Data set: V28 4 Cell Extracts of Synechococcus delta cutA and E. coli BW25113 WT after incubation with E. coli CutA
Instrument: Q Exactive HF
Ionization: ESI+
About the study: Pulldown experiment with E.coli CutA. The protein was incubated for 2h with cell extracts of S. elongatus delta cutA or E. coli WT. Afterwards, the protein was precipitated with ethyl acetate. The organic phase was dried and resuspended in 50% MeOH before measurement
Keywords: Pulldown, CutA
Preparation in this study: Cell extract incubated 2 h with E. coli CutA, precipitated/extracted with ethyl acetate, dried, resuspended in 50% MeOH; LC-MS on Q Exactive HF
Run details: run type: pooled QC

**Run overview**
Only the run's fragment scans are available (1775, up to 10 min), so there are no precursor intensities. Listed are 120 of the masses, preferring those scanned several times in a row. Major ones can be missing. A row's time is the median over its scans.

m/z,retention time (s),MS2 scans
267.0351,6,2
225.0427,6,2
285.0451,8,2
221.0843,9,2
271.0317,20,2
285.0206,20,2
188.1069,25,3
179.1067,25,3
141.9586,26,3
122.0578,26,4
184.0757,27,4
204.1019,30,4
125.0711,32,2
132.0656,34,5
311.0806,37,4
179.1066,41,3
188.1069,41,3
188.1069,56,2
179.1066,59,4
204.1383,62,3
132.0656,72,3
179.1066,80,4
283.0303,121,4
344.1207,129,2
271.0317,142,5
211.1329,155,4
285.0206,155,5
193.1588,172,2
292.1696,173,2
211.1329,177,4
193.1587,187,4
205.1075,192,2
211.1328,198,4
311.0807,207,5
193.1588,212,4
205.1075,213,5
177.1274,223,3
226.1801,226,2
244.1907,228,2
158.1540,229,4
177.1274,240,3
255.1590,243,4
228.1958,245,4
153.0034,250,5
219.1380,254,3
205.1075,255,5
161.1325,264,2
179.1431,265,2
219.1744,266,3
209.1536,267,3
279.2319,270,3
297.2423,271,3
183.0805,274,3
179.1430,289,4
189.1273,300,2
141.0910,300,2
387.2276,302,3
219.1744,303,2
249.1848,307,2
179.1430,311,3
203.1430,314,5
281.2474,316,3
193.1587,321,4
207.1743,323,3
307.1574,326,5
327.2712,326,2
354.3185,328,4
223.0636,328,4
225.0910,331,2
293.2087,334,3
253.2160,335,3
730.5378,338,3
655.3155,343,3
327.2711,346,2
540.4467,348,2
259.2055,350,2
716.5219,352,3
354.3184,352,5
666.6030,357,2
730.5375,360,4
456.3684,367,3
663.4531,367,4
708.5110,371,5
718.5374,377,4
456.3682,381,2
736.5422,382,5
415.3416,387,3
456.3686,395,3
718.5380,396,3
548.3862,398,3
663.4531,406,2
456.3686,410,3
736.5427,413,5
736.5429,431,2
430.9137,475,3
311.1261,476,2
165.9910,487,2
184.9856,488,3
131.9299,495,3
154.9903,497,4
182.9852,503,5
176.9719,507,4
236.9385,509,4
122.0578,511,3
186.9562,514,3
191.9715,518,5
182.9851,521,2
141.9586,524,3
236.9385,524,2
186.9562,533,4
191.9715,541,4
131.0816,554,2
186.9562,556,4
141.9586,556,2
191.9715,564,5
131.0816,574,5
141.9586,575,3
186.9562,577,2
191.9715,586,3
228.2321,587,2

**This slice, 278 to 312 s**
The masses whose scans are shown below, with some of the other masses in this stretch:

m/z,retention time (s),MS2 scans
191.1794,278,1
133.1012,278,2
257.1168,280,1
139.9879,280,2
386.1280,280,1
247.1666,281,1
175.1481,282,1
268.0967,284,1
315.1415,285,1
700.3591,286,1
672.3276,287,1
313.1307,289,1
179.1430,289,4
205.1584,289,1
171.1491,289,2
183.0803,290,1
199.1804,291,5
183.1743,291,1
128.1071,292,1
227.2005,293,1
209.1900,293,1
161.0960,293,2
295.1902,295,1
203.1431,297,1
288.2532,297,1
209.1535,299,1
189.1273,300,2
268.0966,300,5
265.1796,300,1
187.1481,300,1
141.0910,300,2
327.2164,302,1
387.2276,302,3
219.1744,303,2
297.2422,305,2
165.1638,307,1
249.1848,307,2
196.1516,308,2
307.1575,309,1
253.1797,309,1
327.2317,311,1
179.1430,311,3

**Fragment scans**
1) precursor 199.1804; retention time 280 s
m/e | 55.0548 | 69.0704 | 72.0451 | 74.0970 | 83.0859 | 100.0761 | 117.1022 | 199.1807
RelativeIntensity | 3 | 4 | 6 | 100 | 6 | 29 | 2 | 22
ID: C11H23N2O+; most likely C11H22N2O as [M+H]+. No structure assigned. Class: Organic carbonic acids and derivatives.
Ranked candidates for C11H22N2O [M+H]+:
3-cyclohexyl-1,1-diethylurea, CCN(CC)C(=O)NC1CCCCC1 (20%)
other (80%)
Fragment ions:
69.0704: C5H9+
72.0451: C3H6NO+
74.0970: C4H12N+
83.0859: C6H11+
100.0761: C5H10NO+
199.1807: C11H23N2O+ precursor

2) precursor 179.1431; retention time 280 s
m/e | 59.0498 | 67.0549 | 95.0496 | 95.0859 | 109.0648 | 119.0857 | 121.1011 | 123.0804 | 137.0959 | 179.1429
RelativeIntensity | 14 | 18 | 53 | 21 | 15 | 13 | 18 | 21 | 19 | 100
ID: Ion formula C12H19O+; adduct and structure open.
Fragment ions:
59.0498: C3H7O+
67.0549: C5H7+
95.0496: C6H7O+
95.0859: C7H11+
109.0648: C7H9O+
119.0857: C9H11+
121.1011: C9H13+
123.0804: C8H11O+
137.0959: C9H13O+
179.1429: C12H19O+ precursor

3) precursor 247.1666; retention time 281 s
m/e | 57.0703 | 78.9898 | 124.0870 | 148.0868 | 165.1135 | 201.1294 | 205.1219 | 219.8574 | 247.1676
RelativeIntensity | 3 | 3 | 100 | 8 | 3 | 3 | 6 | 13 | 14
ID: Tentative composition C12H19N6+.
Fragment ions:
124.0870: C6H10N3+
148.0868: C8H10N3+
247.1676: C12H19N6+ precursor

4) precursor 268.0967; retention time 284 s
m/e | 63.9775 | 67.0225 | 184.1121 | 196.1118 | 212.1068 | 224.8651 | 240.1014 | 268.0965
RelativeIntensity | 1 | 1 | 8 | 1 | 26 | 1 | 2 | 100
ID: Ion formula C16H14NO3+; adduct and structure open. Class: Coumarins and derivatives.
Fragment ions:
184.1121: C13H14N+
196.1118: C14H14N+
212.1068: C14H14NO+
268.0965: C16H14NO3+ precursor

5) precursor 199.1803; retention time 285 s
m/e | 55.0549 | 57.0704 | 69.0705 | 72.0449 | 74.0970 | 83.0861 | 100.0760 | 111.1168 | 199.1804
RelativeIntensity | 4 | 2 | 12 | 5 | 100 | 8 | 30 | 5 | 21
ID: C11H23N2O+; most likely C11H22N2O as [M+H]+. No structure assigned. Class: Organic carbonic acids and derivatives.
Ranked candidates for C11H22N2O [M+H]+:
3-cyclohexyl-1,1-diethylurea, CCN(CC)C(=O)NC1CCCCC1 (20%)
other (80%)
Fragment ions:
55.0549: C4H7+
69.0705: C5H9+
72.0449: C3H6NO+
74.0970: C4H12N+
83.0861: C6H11+
100.0760: C5H10NO+
111.1168: C8H15+
199.1804: C11H23N2O+ precursor

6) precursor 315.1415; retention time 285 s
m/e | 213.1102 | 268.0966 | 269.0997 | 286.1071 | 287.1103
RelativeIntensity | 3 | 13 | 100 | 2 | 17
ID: Precursor loses C2H4 to 287.1103, C2H6O to 269.0997. Formula candidates: C13H24NaO7+ 0.32; C19H23O2S+ 0.12.

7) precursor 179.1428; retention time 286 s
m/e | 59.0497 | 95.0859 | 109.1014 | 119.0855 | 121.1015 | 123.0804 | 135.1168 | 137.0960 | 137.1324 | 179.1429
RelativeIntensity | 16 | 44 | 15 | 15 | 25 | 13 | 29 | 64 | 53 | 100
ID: C12H19O+; most likely C12H18O as [M+H]+. No structure assigned.
Fragment ions:
59.0497: C3H7O+
95.0859: C7H11+
109.1014: C8H13+
119.0855: C9H11+
121.1015: C9H13+
123.0804: C8H11O+
135.1168: C10H15+
137.0960: C9H13O+
137.1324: C10H17+
179.1429: C12H19O+ precursor

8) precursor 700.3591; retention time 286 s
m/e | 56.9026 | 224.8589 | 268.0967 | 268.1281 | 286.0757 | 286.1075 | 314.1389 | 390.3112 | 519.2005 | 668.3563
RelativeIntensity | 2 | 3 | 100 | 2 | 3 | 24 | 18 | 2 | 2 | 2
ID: No confident match or formula.

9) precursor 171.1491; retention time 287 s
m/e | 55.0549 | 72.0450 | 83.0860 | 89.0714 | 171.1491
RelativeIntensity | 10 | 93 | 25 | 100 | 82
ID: C9H19N2O+; most likely C9H18N2O as [M+H]+. No structure assigned.
Ranked candidates for C9H18N2O [M+H]+:
3-Cyclohexyl-1,1-dimethylurea, CN(C)C(=O)NC1CCCCC1 (28%)
other (72%)
Fragment ions:
55.0549: C4H7+
72.0450: C3H6NO+
83.0860: C6H11+
89.0714: C3H9N2O+
171.1491: C9H19N2O+ precursor

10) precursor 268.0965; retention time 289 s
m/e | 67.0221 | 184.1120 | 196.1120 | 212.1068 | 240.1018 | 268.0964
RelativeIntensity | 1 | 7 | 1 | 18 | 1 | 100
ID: Ion formula C16H14NO3+; adduct and structure open. Class: Coumarins and derivatives.
Fragment ions:
184.1120: C13H14N+
212.1068: C14H14NO+
240.1018: C15H14NO2+
268.0964: C16H14NO3+ precursor

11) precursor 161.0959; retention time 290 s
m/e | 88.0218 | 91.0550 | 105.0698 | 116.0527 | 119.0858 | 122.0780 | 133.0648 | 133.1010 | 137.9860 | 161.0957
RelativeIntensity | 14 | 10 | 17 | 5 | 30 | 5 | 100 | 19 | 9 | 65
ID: Ion formula C11H13O+; adduct and structure open.
Ranked candidates for C11H14O2 [M+H-H2O]+:
3-(4-ethylphenyl)propanoic Acid, CCc1ccc(CCC(=O)O)cc1 (7%)
Ethyl 3-phenylpropionate, CCOC(=O)CCc1ccccc1 (6%)
other (87%)
Fragment ions:
91.0550: C7H7+
105.0698: C8H9+
119.0858: C9H11+
133.0648: C9H9O+
133.1010: C10H13+
161.0957: C11H13O+ precursor

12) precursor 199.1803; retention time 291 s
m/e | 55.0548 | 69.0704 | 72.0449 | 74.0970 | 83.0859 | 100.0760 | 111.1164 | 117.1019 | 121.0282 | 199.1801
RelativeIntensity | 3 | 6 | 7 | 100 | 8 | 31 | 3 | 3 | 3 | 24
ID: C11H23N2O+; most likely C11H22N2O as [M+H]+. No structure assigned. Class: Organic carbonic acids and derivatives.
Ranked candidates for C11H22N2O [M+H]+:
3-cyclohexyl-1,1-diethylurea, CCN(CC)C(=O)NC1CCCCC1 (20%)
other (80%)
Fragment ions:
69.0704: C5H9+
72.0449: C3H6NO+
74.0970: C4H12N+
83.0859: C6H11+
100.0760: C5H10NO+
199.1801: C11H23N2O+ precursor

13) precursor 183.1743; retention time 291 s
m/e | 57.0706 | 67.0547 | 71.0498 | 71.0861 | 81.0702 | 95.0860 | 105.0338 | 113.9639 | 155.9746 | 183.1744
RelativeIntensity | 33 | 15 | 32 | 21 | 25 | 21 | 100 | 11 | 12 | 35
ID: Ion formula C12H23O+; adduct and structure open.
Fragment ions:
57.0706: C4H9+
67.0547: C5H7+
71.0498: C4H7O+
71.0861: C5H11+
81.0702: C6H9+
95.0860: C7H11+
183.1744: C12H23O+ precursor

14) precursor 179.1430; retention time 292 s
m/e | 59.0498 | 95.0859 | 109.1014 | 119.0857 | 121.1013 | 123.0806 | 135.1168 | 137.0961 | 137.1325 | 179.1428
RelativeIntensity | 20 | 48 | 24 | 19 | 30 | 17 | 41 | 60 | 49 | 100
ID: C12H19O+; most likely C12H18O as [M+H]+. No structure assigned.
Fragment ions:
59.0498: C3H7O+
95.0859: C7H11+
109.1014: C8H13+
119.0857: C9H11+
121.1013: C9H13+
123.0806: C8H11O+
135.1168: C10H15+
137.0961: C9H13O+
137.1325: C10H17+
179.1428: C12H19O+ precursor

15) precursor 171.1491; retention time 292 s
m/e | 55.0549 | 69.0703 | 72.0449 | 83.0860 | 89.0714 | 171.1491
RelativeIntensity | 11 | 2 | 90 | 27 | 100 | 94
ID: C9H19N2O+; most likely C9H18N2O as [M+H]+. No structure assigned.
Ranked candidates for C9H18N2O [M+H]+:
3-Cyclohexyl-1,1-dimethylurea, CN(C)C(=O)NC1CCCCC1 (28%)
other (72%)
Fragment ions:
55.0549: C4H7+
72.0449: C3H6NO+
83.0860: C6H11+
89.0714: C3H9N2O+
171.1491: C9H19N2O+ precursor

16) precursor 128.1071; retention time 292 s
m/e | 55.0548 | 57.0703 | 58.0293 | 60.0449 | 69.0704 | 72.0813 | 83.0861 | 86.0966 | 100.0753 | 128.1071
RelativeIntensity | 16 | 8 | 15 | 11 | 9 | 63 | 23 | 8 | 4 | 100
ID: Ion formula C7H14NO+; adduct and structure open.
Fragment ions:
55.0548: C4H7+
57.0703: C4H9+
58.0293: C2H4NO+
60.0449: C2H6NO+
69.0704: C5H9+
72.0813: C4H10N+
83.0861: C6H11+
86.0966: C5H12N+
100.0753: C5H10NO+
128.1071: C7H14NO+ precursor

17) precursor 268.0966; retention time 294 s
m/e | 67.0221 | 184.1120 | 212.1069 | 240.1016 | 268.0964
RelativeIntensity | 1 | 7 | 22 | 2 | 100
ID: Ion formula C16H14NO3+; adduct and structure open. Class: Coumarins and derivatives.
Fragment ions:
184.1120: C13H14N+
212.1069: C14H14NO+
240.1016: C15H14NO2+
268.0964: C16H14NO3+ precursor

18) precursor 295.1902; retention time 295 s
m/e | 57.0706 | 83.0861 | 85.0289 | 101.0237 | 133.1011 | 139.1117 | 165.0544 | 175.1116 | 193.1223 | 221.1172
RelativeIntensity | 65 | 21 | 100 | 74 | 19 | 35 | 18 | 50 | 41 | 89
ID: C17H27O4+; most likely C17H26O4 as [M+H]+. No structure assigned.
Fragment ions:
57.0706: C4H9+
83.0861: C6H11+
85.0289: C4H5O2+
101.0237: C4H5O3+
133.1011: C10H13+
139.1117: C9H15O+
165.0544: C9H9O3+
175.1116: C12H15O+
193.1223: C12H17O2+
221.1172: C13H17O3+

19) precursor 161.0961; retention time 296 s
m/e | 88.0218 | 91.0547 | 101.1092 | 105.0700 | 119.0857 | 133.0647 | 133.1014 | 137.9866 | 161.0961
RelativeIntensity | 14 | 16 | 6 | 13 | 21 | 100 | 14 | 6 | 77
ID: Ion formula C11H13O+; adduct and structure open.
Fragment ions:
91.0547: C7H7+
105.0700: C8H9+
119.0857: C9H11+
133.0647: C9H9O+
133.1014: C10H13+
161.0961: C11H13O+ precursor

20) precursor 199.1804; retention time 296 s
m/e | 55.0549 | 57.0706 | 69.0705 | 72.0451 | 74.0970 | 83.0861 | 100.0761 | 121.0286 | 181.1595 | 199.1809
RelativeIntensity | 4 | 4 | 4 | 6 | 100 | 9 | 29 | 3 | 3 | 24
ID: C11H23N2O+; most likely C11H22N2O as [M+H]+. No structure assigned. Class: Organic carbonic acids and derivatives.
Ranked candidates for C11H22N2O [M+H]+:
3-cyclohexyl-1,1-diethylurea, CCN(CC)C(=O)NC1CCCCC1 (20%)
other (80%)
Fragment ions:
57.0706: C4H9+
69.0705: C5H9+
72.0451: C3H6NO+
74.0970: C4H12N+
83.0861: C6H11+
100.0761: C5H10NO+
199.1809: C11H23N2O+ precursor

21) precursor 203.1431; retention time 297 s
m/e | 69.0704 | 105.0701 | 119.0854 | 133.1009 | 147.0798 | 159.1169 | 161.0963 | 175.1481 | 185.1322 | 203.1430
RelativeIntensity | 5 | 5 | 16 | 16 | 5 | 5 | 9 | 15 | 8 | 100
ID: Ion formula C14H19O+; adduct and structure open.
Fragment ions:
69.0704: C5H9+
105.0701: C8H9+
119.0854: C9H11+
133.1009: C10H13+
147.0798: C10H11O+
159.1169: C12H15+
161.0963: C11H13O+
175.1481: C13H19+
185.1322: C14H17+
203.1430: C14H19O+ precursor

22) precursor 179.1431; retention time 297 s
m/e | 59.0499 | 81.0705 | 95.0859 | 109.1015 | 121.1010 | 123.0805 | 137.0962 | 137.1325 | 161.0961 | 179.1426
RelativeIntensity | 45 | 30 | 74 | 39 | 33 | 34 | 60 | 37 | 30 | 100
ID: Ion formula C12H19O+; adduct and structure open.
Fragment ions:
59.0499: C3H7O+
81.0705: C6H9+
95.0859: C7H11+
109.1015: C8H13+
121.1010: C9H13+
123.0805: C8H11O+
137.0962: C9H13O+
137.1325: C10H17+
179.1426: C12H19O+ precursor

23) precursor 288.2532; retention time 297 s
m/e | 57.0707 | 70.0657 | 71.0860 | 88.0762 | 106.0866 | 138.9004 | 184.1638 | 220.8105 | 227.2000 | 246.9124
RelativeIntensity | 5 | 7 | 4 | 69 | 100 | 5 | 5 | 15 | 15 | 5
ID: Putatively Lauryl diethanolamide (C16H33NO3, [M+H]+): C(CO)N(CCO)C(=O)CCCCCCCCCCC Chain, branch and double-bond positions are not determined. Class: Fatty Acyls.
Fragment ions:
57.0707: C4H9+
70.0657: C4H8N+
71.0860: C5H11+
88.0762: C4H10NO+
106.0866: C4H12NO2+

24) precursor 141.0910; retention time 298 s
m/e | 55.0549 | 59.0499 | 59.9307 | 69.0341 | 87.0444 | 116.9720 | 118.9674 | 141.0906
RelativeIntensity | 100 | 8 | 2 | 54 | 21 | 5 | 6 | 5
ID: Ion formula C8H13O2+; adduct and structure open.
Fragment ions:
55.0549: C4H7+
59.0499: C3H7O+
69.0341: C4H5O+
87.0444: C4H7O2+
141.0906: C8H13O2+ precursor

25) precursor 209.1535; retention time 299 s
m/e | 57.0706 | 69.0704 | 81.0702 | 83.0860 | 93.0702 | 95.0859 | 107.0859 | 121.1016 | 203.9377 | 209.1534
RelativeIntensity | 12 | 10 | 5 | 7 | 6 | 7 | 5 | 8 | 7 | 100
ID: Ion formula C13H21O2+; adduct and structure open.
Fragment ions:
57.0706: C4H9+
69.0704: C5H9+
81.0702: C6H9+
83.0860: C6H11+
93.0702: C7H9+
95.0859: C7H11+
107.0859: C8H11+
121.1016: C9H13+
209.1534: C13H21O2+ precursor

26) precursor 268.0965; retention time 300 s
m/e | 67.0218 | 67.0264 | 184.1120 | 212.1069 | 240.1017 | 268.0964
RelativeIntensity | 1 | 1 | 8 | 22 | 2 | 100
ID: Ion formula C16H14NO3+; adduct and structure open. Class: Coumarins and derivatives.
Fragment ions:
184.1120: C13H14N+
212.1069: C14H14NO+
240.1017: C15H14NO2+
268.0964: C16H14NO3+ precursor

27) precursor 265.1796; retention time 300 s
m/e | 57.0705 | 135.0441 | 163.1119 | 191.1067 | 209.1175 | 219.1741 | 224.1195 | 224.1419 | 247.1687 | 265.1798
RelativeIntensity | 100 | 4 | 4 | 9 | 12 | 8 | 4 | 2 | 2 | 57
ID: C16H25O3+; most likely C16H24O3 as [M+H]+. No structure assigned.
Ranked candidates for C16H24O3 [M+H]+:
2-(3,5-ditert-butyl-4-hydroxyphenyl)acetic acid, CC(C)(C)c1cc(CC(=O)O)cc(C(C)(C)C)c1O (16%)
1-(3,5-ditert-butyl-4-hydroxyphenyl)-2-hydroxyethanone, CC(C)(C)c1cc(C(=O)CO)cc(C(C)(C)C)c1O (in silico) (3%)
other (81%)
Fragment ions:
57.0705: C4H9+
163.1119: C11H15O+
191.1067: C12H15O2+
209.1175: C12H17O3+
219.1741: C15H23O+
265.1798: C16H25O3+ precursor

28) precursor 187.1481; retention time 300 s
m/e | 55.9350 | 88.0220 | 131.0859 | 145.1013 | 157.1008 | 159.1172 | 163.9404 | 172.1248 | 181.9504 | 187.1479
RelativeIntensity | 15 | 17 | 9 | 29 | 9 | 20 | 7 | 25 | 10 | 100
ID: Tentative composition C14H19+.
Fragment ions:
131.0859: C10H11+
145.1013: C11H13+
157.1008: C12H13+
159.1172: C12H15+
172.1248: C13H16+•
187.1479: C14H19+ precursor

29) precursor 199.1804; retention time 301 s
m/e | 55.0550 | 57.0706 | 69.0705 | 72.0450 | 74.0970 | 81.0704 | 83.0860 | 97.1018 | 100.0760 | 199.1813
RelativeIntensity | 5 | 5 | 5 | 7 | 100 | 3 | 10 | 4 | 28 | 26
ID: C11H23N2O+; most likely C11H22N2O as [M+H]+. No structure assigned. Class: Organic carbonic acids and derivatives.
Ranked candidates for C11H22N2O [M+H]+:
3-cyclohexyl-1,1-diethylurea, CCN(CC)C(=O)NC1CCCCC1 (20%)
other (80%)
Fragment ions:
55.0550: C4H7+
57.0706: C4H9+
69.0705: C5H9+
72.0450: C3H6NO+
74.0970: C4H12N+
83.0860: C6H11+
97.1018: C7H13+
100.0760: C5H10NO+
199.1813: C11H23N2O+ precursor

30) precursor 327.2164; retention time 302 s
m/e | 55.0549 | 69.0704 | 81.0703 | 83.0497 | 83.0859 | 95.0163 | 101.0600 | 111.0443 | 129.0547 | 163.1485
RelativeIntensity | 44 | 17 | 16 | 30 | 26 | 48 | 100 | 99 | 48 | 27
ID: Tentative composition C18H31O5+.
Fragment ions:
55.0549: C4H7+
69.0704: C5H9+
81.0703: C6H9+
83.0497: C5H7O+
83.0859: C6H11+
101.0600: C5H9O2+
111.0443: C6H7O2+
129.0547: C6H9O3+
163.1485: C12H19+

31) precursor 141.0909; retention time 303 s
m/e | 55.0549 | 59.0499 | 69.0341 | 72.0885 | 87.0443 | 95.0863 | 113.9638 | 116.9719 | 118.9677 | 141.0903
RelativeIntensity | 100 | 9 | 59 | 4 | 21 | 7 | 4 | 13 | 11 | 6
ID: Ion formula C8H13O2+; adduct and structure open.
Fragment ions:
55.0549: C4H7+
59.0499: C3H7O+
69.0341: C4H5O+
87.0443: C4H7O2+
95.0863: C7H11+
141.0903: C8H13O2+ precursor

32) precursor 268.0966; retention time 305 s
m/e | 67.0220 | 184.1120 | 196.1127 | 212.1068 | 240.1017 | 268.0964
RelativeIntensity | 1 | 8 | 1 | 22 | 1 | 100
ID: Ion formula C16H14NO3+; adduct and structure open. Class: Coumarins and derivatives.
Fragment ions:
184.1120: C13H14N+
212.1068: C14H14NO+
240.1017: C15H14NO2+
268.0964: C16H14NO3+ precursor

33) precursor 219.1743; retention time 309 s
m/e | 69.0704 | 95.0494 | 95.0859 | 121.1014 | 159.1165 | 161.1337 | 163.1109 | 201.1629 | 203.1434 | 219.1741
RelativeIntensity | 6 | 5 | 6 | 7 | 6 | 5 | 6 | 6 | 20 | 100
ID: Ion formula C15H23O+; adduct and structure open.
Fragment ions:
69.0704: C5H9+
95.0494: C6H7O+
95.0859: C7H11+
121.1014: C9H13+
159.1165: C12H15+
161.1337: C12H17+
203.1434: C14H19O+
219.1741: C15H23O+ precursor

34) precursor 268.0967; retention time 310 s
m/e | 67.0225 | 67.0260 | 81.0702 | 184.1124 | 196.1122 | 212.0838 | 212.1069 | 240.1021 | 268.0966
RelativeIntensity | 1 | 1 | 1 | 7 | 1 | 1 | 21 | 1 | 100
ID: Ion formula C16H14NO3+; adduct and structure open. Class: Coumarins and derivatives.
Fragment ions:
184.1124: C13H14N+
212.1069: C14H14NO+
240.1021: C15H14NO2+
268.0966: C16H14NO3+ precursor

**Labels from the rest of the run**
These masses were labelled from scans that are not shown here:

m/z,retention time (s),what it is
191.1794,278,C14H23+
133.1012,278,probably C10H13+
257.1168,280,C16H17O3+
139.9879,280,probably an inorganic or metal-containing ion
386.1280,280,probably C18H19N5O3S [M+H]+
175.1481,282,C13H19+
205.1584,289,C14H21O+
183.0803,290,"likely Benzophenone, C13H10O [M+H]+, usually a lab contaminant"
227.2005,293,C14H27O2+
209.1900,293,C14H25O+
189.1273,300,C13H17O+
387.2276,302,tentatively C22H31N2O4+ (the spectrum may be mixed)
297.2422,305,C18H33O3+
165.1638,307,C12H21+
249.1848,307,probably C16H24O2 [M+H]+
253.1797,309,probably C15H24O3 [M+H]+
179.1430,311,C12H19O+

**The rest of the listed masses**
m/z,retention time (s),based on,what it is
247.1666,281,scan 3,tentatively C12H19N6+
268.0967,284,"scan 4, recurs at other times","C16H14NO3+ (perhaps background, or a peak's tail)"
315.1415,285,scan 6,no label
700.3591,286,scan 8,no label
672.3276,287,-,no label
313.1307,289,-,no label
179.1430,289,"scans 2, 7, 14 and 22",probably C12H18O [M+H]+
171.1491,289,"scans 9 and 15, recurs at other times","probably C9H18N2O [M+H]+ (perhaps background, or a peak's tail)"
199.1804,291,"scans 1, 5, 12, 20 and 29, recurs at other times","probably C11H22N2O [M+H]+ (perhaps background, or a peak's tail)"
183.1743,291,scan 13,C12H23O+
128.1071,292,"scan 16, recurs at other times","C7H14NO+ (perhaps background, or a peak's tail)"
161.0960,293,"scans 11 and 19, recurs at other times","C11H13O+ (perhaps background, or a peak's tail)"
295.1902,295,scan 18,probably C17H26O4 [M+H]+
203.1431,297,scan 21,C14H19O+
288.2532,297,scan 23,"putatively Lauryl diethanolamide or an isomer, C16H33NO3 [M+H]+, usually a lab contaminant"
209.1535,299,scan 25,C13H21O2+
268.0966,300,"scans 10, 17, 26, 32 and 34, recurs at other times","C16H14NO3+ (perhaps background, or a peak's tail)"
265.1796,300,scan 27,probably C16H24O3 [M+H]+
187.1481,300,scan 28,tentatively C14H19+
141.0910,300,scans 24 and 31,C8H13O2+
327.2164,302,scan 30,tentatively C18H31O5+
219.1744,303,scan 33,C15H23O+
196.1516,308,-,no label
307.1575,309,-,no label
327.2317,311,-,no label